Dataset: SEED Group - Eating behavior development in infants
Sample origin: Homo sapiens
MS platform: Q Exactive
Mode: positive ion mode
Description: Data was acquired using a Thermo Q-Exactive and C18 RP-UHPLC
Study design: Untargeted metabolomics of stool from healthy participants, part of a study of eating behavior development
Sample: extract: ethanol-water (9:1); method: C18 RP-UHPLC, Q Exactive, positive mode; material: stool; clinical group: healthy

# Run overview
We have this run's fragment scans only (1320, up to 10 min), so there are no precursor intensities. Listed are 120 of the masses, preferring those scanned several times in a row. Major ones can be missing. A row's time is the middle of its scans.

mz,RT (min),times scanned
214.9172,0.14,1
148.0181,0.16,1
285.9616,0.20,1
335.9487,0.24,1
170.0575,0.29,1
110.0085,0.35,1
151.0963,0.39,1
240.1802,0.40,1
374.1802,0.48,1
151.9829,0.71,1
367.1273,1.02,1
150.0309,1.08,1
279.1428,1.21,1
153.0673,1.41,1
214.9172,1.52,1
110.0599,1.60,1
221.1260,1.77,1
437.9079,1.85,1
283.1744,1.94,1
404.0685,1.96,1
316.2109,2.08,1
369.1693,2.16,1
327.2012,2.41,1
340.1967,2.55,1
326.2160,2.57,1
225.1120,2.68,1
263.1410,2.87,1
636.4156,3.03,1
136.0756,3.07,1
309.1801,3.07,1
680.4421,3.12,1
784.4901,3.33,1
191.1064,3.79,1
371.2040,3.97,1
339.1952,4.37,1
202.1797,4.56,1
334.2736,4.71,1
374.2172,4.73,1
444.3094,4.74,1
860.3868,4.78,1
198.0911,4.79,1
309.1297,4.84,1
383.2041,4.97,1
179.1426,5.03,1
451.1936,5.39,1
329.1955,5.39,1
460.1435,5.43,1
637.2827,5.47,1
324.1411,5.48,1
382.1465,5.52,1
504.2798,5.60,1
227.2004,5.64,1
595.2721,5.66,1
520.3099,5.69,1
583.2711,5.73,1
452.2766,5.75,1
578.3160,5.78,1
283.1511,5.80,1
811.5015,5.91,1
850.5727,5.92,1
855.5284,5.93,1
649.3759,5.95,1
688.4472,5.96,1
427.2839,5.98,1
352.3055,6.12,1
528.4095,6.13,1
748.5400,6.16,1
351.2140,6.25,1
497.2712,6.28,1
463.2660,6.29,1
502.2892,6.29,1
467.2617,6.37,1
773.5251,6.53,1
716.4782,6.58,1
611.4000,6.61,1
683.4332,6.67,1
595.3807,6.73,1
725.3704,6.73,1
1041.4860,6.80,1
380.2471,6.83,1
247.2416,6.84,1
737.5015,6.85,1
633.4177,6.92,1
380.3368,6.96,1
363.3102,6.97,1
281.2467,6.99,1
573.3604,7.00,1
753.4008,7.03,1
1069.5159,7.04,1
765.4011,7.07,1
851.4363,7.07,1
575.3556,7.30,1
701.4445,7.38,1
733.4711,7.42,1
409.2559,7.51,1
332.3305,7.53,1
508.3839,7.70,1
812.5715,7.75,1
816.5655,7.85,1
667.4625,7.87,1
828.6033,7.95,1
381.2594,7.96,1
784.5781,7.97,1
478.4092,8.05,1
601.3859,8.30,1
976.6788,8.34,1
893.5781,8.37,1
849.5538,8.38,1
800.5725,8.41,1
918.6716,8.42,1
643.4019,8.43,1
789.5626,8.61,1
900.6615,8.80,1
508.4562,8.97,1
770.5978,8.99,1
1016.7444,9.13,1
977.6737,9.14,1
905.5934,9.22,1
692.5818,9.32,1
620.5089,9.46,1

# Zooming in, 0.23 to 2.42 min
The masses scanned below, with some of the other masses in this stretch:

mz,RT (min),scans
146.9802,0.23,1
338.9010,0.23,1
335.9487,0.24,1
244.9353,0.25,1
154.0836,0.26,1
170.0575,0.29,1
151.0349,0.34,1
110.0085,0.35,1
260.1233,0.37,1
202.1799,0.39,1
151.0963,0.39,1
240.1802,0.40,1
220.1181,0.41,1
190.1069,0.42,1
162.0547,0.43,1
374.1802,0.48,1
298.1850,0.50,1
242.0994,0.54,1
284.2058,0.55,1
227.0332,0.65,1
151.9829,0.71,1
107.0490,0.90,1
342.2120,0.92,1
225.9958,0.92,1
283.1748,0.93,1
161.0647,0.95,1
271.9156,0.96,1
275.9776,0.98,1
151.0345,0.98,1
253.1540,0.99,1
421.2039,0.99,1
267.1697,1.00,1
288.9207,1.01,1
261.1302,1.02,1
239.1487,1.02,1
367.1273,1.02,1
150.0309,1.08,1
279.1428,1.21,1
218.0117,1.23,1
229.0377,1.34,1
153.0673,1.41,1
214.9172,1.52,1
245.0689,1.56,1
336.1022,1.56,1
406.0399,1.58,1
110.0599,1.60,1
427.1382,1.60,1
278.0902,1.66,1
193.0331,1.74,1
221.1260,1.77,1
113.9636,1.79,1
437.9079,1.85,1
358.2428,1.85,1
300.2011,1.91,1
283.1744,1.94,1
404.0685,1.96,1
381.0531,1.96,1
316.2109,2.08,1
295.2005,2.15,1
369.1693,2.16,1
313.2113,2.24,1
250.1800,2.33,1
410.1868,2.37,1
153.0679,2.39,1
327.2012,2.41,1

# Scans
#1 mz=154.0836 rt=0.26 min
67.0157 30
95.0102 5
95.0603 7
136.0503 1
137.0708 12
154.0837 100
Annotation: Ion C6H13NNaO2+, likely [M+Na]+ of C6H13NO2; structure open. Class: Carboxylic acids and derivatives. Another ion of the same compound would help confirm this.

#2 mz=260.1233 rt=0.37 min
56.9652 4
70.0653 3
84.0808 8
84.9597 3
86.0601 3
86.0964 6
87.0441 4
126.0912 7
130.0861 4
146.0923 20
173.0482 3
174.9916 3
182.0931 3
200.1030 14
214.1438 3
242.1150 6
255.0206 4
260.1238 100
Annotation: Assigned ions: 200.1030 C8H14N3O3+, 146.0923 C5H12N3O2+, 126.0912 C7H12NO+, 84.0808 C5H10N+. The ion is C10H18N3O5+.

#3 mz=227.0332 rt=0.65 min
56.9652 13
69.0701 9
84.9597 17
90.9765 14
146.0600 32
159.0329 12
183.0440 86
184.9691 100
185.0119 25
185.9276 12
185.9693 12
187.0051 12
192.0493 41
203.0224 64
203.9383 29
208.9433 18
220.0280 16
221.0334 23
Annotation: Precursor loses CO2 to 183.0440. By mass alone: 69.0701 C5H9+.

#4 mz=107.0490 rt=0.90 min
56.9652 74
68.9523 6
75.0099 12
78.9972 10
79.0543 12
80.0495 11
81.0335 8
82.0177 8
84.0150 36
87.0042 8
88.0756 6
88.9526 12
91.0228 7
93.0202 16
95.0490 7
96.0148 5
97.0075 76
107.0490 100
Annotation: Precursor loses CO to 79.0543. The ion is C7H7O+. May be an in-source fragment. Some main peaks are unassigned, so the spectrum may be mixed.

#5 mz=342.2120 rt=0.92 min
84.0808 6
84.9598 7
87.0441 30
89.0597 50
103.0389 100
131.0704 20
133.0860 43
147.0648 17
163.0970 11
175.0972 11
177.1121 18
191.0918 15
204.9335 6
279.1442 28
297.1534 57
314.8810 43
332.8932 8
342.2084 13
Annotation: Precursor loses C2H7N to 297.1534. [M+NH4]+ of C14H28O8; a weak lead is CCOC(=O)COCCOCCOCCOCCOCCO or something close to it.
Possible structures for C14H28O8 [M+NH4]+ (probability): CCOC(=O)COCCOCCOCCOCCOCCO (42%); not listed (58%)

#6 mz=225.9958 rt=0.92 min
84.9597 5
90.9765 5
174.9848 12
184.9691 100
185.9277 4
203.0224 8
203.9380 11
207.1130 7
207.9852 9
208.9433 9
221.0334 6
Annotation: Likely inorganic or metal-containing ion.

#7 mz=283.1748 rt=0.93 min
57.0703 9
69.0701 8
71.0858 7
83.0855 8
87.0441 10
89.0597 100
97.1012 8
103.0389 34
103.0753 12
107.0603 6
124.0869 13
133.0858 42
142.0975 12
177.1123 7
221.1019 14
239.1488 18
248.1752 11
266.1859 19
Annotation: [M+H]+ of C12H26O7, probably Hexaethylene glycol, OCCOCCOCCOCCOCCOCCO.
Possible structures for C12H26O7 [M+H]+ (probability): Hexaethylene glycol, OCCOCCOCCOCCOCCOCCO (79%); not listed (21%)

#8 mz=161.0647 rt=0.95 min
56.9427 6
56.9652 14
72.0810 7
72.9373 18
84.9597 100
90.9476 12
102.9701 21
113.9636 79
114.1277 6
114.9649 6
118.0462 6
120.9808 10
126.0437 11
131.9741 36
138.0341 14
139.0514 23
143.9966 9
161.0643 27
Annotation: Unknown.

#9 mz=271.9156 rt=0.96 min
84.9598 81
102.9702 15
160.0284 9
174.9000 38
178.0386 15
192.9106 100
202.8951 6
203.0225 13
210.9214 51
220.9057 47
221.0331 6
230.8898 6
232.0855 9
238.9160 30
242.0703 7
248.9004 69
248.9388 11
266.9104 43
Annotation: Likely inorganic or metal-containing ion.

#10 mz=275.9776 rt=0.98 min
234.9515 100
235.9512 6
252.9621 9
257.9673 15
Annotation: Likely inorganic or metal-containing ion.

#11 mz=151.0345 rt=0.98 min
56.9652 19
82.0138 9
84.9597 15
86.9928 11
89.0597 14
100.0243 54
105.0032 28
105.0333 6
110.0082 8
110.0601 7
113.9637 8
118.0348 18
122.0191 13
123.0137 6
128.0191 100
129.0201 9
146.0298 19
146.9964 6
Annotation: Probably not a sample metabolite as such: magnesium adduct ion, MgC5H7N2O2+. This scan alone may not settle the call.

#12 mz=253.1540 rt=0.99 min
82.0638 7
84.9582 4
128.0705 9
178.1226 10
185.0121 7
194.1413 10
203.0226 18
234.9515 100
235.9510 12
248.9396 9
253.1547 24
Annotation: Tentative composition C13H21N2O3+. This scan alone may not settle the call. Some main peaks are unassigned, so the spectrum may be mixed.

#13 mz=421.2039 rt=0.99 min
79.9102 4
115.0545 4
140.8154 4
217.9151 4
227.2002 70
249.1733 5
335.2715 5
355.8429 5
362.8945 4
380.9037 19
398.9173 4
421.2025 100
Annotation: Ion C17H34NaO10+, likely [M+Na]+ of C17H34O10; structure open. Another ion of the same compound would help confirm this.

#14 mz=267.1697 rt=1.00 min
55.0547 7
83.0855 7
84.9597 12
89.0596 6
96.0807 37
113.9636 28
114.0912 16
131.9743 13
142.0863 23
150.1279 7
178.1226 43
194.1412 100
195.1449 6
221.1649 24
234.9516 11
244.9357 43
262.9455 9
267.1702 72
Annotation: Precursor loses CH2O2 to 221.1649. Tentative composition C14H23N2O3+.

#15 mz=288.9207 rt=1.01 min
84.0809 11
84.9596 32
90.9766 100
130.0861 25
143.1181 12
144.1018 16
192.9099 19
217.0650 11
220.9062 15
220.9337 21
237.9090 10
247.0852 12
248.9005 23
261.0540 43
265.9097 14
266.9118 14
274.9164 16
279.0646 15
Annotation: Likely inorganic or metal-containing ion. This scan alone may not settle the call.

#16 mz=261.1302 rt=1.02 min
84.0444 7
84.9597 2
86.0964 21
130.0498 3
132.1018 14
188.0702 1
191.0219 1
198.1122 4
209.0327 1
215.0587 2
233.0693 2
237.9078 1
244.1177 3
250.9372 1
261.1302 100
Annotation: By mass alone: 132.1018 C6H14NO2+, 86.0964 C5H12N+, 84.0444 C4H6NO+.

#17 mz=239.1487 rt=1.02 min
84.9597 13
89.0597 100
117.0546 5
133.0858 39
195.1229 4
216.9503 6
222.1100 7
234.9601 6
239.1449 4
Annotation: [M+H]+ of C10H22O6, probably pentaethylene glycol, OCCOCCOCCOCCOCCO. Class: Organooxygen compounds.
Possible structures for C10H22O6 [M+H]+ (probability): pentaethylene glycol, OCCOCCOCCOCCOCCO (85%); not listed (15%)

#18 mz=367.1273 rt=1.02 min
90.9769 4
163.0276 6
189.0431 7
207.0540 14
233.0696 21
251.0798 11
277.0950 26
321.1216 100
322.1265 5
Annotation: Precursor loses CH2O2 to 321.1216. Tentative composition C18H20N2NaO5+. Another ion of the same compound would help confirm this.

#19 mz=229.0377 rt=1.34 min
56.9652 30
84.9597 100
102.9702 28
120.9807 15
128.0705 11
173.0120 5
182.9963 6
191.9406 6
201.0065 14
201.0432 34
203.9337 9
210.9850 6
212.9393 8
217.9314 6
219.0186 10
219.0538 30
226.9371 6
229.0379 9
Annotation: Precursor loses CO to 201.0432, C2H4 to 201.0065. By mass alone: 128.0705 C6H10NO2+.

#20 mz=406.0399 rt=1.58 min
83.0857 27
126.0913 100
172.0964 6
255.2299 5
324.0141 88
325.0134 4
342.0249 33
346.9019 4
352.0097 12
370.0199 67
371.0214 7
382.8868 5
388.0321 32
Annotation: Precursor loses 2 H2O to 370.0199, CH2O2 + H2O to 342.0249. By mass alone: 126.0913 C7H12NO+, 83.0857 C6H11+. Ranked ion formulas (unconfirmed): C11H18KN3O9P+ 0.12.

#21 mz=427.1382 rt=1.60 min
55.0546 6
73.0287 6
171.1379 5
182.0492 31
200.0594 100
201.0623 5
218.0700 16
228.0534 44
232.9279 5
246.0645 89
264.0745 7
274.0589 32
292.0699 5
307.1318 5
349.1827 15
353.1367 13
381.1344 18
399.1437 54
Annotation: Precursor loses CO to 399.1437, C2H2O3 to 353.1367. By mass alone: 171.1379 C10H19O2+, 73.0287 C3H5O2+, 55.0546 C4H7+.

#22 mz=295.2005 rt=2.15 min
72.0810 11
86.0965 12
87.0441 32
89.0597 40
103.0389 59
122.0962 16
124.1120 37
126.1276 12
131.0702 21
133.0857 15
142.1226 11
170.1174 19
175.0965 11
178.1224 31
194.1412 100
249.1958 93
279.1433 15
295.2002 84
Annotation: Precursor loses CH2O2 to 249.1958. Tentative composition C16H27N2O3+.

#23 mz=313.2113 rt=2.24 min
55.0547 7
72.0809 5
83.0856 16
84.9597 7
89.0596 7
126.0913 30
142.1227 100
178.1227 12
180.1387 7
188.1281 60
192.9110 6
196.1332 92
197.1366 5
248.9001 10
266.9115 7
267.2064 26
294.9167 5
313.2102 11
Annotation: Tentative composition C16H29N2O4+.

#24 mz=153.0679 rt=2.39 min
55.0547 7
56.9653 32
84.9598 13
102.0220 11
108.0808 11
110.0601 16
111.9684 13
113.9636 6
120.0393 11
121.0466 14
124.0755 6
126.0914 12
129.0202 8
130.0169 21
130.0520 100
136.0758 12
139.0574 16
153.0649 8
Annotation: By mass alone: 55.0547 C4H7+.

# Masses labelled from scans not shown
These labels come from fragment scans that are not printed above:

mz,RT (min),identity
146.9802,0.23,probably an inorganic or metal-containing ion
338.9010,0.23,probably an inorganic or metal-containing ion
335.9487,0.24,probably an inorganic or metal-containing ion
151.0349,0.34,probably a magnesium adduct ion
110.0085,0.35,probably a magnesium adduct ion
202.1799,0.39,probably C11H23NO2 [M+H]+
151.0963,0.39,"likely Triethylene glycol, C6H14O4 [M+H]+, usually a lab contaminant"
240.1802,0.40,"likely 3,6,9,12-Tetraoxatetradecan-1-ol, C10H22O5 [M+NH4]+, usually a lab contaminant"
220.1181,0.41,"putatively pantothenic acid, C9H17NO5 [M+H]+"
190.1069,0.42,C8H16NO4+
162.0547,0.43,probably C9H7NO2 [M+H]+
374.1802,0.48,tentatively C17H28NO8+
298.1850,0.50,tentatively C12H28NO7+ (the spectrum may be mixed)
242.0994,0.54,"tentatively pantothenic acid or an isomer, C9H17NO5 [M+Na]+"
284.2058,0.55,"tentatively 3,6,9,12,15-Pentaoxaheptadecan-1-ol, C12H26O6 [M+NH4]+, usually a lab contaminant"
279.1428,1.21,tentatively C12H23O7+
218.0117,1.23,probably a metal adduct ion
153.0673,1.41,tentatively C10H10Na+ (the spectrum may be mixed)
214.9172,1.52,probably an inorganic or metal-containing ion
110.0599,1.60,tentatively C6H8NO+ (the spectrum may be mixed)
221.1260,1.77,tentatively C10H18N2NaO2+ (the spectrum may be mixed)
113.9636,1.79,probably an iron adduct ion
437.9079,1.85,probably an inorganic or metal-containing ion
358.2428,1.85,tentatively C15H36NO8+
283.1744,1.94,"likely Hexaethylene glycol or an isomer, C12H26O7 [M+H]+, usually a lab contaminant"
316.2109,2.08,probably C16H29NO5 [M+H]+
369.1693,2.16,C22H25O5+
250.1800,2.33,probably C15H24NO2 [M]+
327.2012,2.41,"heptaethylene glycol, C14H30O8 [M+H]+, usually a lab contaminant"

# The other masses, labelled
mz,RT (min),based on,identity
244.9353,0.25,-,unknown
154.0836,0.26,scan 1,probably C6H13NO2 [M+Na]+
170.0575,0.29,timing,probably [M+K]+ of the molecule that gives 154.0836 (C6H13NO2)
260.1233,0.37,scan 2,C10H18N3O5+
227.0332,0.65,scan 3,unknown
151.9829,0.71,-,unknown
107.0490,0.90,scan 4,probably C7H7O+ (the spectrum may be mixed)
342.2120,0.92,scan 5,"tentatively CCOC(=O)COCCOCCOCCOCCOCCO or an isomer, C14H28O8 [M+NH4]+, usually a lab contaminant"
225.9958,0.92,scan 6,probably an inorganic or metal-containing ion
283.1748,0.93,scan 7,"likely Hexaethylene glycol, C12H26O7 [M+H]+, usually a lab contaminant"
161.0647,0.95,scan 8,unknown
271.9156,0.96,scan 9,probably an inorganic or metal-containing ion
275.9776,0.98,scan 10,probably an inorganic or metal-containing ion
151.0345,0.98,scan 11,probably a magnesium adduct ion
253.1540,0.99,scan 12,tentatively C13H21N2O3+ (the spectrum may be mixed)
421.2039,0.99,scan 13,probably C17H34O10 [M+Na]+
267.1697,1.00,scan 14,tentatively C14H23N2O3+
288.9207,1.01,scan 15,probably an inorganic or metal-containing ion
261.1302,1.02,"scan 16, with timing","probably [M+Na]+ of the molecule that gives 239.1487 (likely pentaethylene glycol), usually a lab contaminant"
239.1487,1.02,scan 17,"likely pentaethylene glycol, C10H22O6 [M+H]+, usually a lab contaminant"
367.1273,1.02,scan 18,tentatively C18H20N2NaO5+
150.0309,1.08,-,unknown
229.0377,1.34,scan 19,unknown
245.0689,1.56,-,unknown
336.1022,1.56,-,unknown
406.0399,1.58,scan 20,unknown
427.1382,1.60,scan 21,unknown
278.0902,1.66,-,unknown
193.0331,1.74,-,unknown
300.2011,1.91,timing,"probably [M+NH4]+ of the molecule that gives 283.1744 (likely Hexaethylene glycol or an isomer), usually a lab contaminant"
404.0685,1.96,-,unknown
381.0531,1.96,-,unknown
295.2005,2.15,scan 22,tentatively C16H27N2O3+
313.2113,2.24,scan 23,tentatively C16H29N2O4+
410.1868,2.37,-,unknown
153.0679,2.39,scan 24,unknown

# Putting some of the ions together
- At 0.26 min, 2 masses probably come from one molecule, C6H13NO2: 154.0836 [M+Na]+ and 170.0575 [M+K]+.
- At 1.02 min, 2 masses probably come from one molecule, likely pentaethylene glycol (C10H22O6), usually a lab contaminant: 239.1487 [M+H]+ and 261.1302 [M+Na]+.
- At 1.94 min, 2 masses probably come from one molecule, likely Hexaethylene glycol or an isomer (C12H26O7), usually a lab contaminant: 283.1744 [M+H]+ and 300.2011 [M+NH4]+.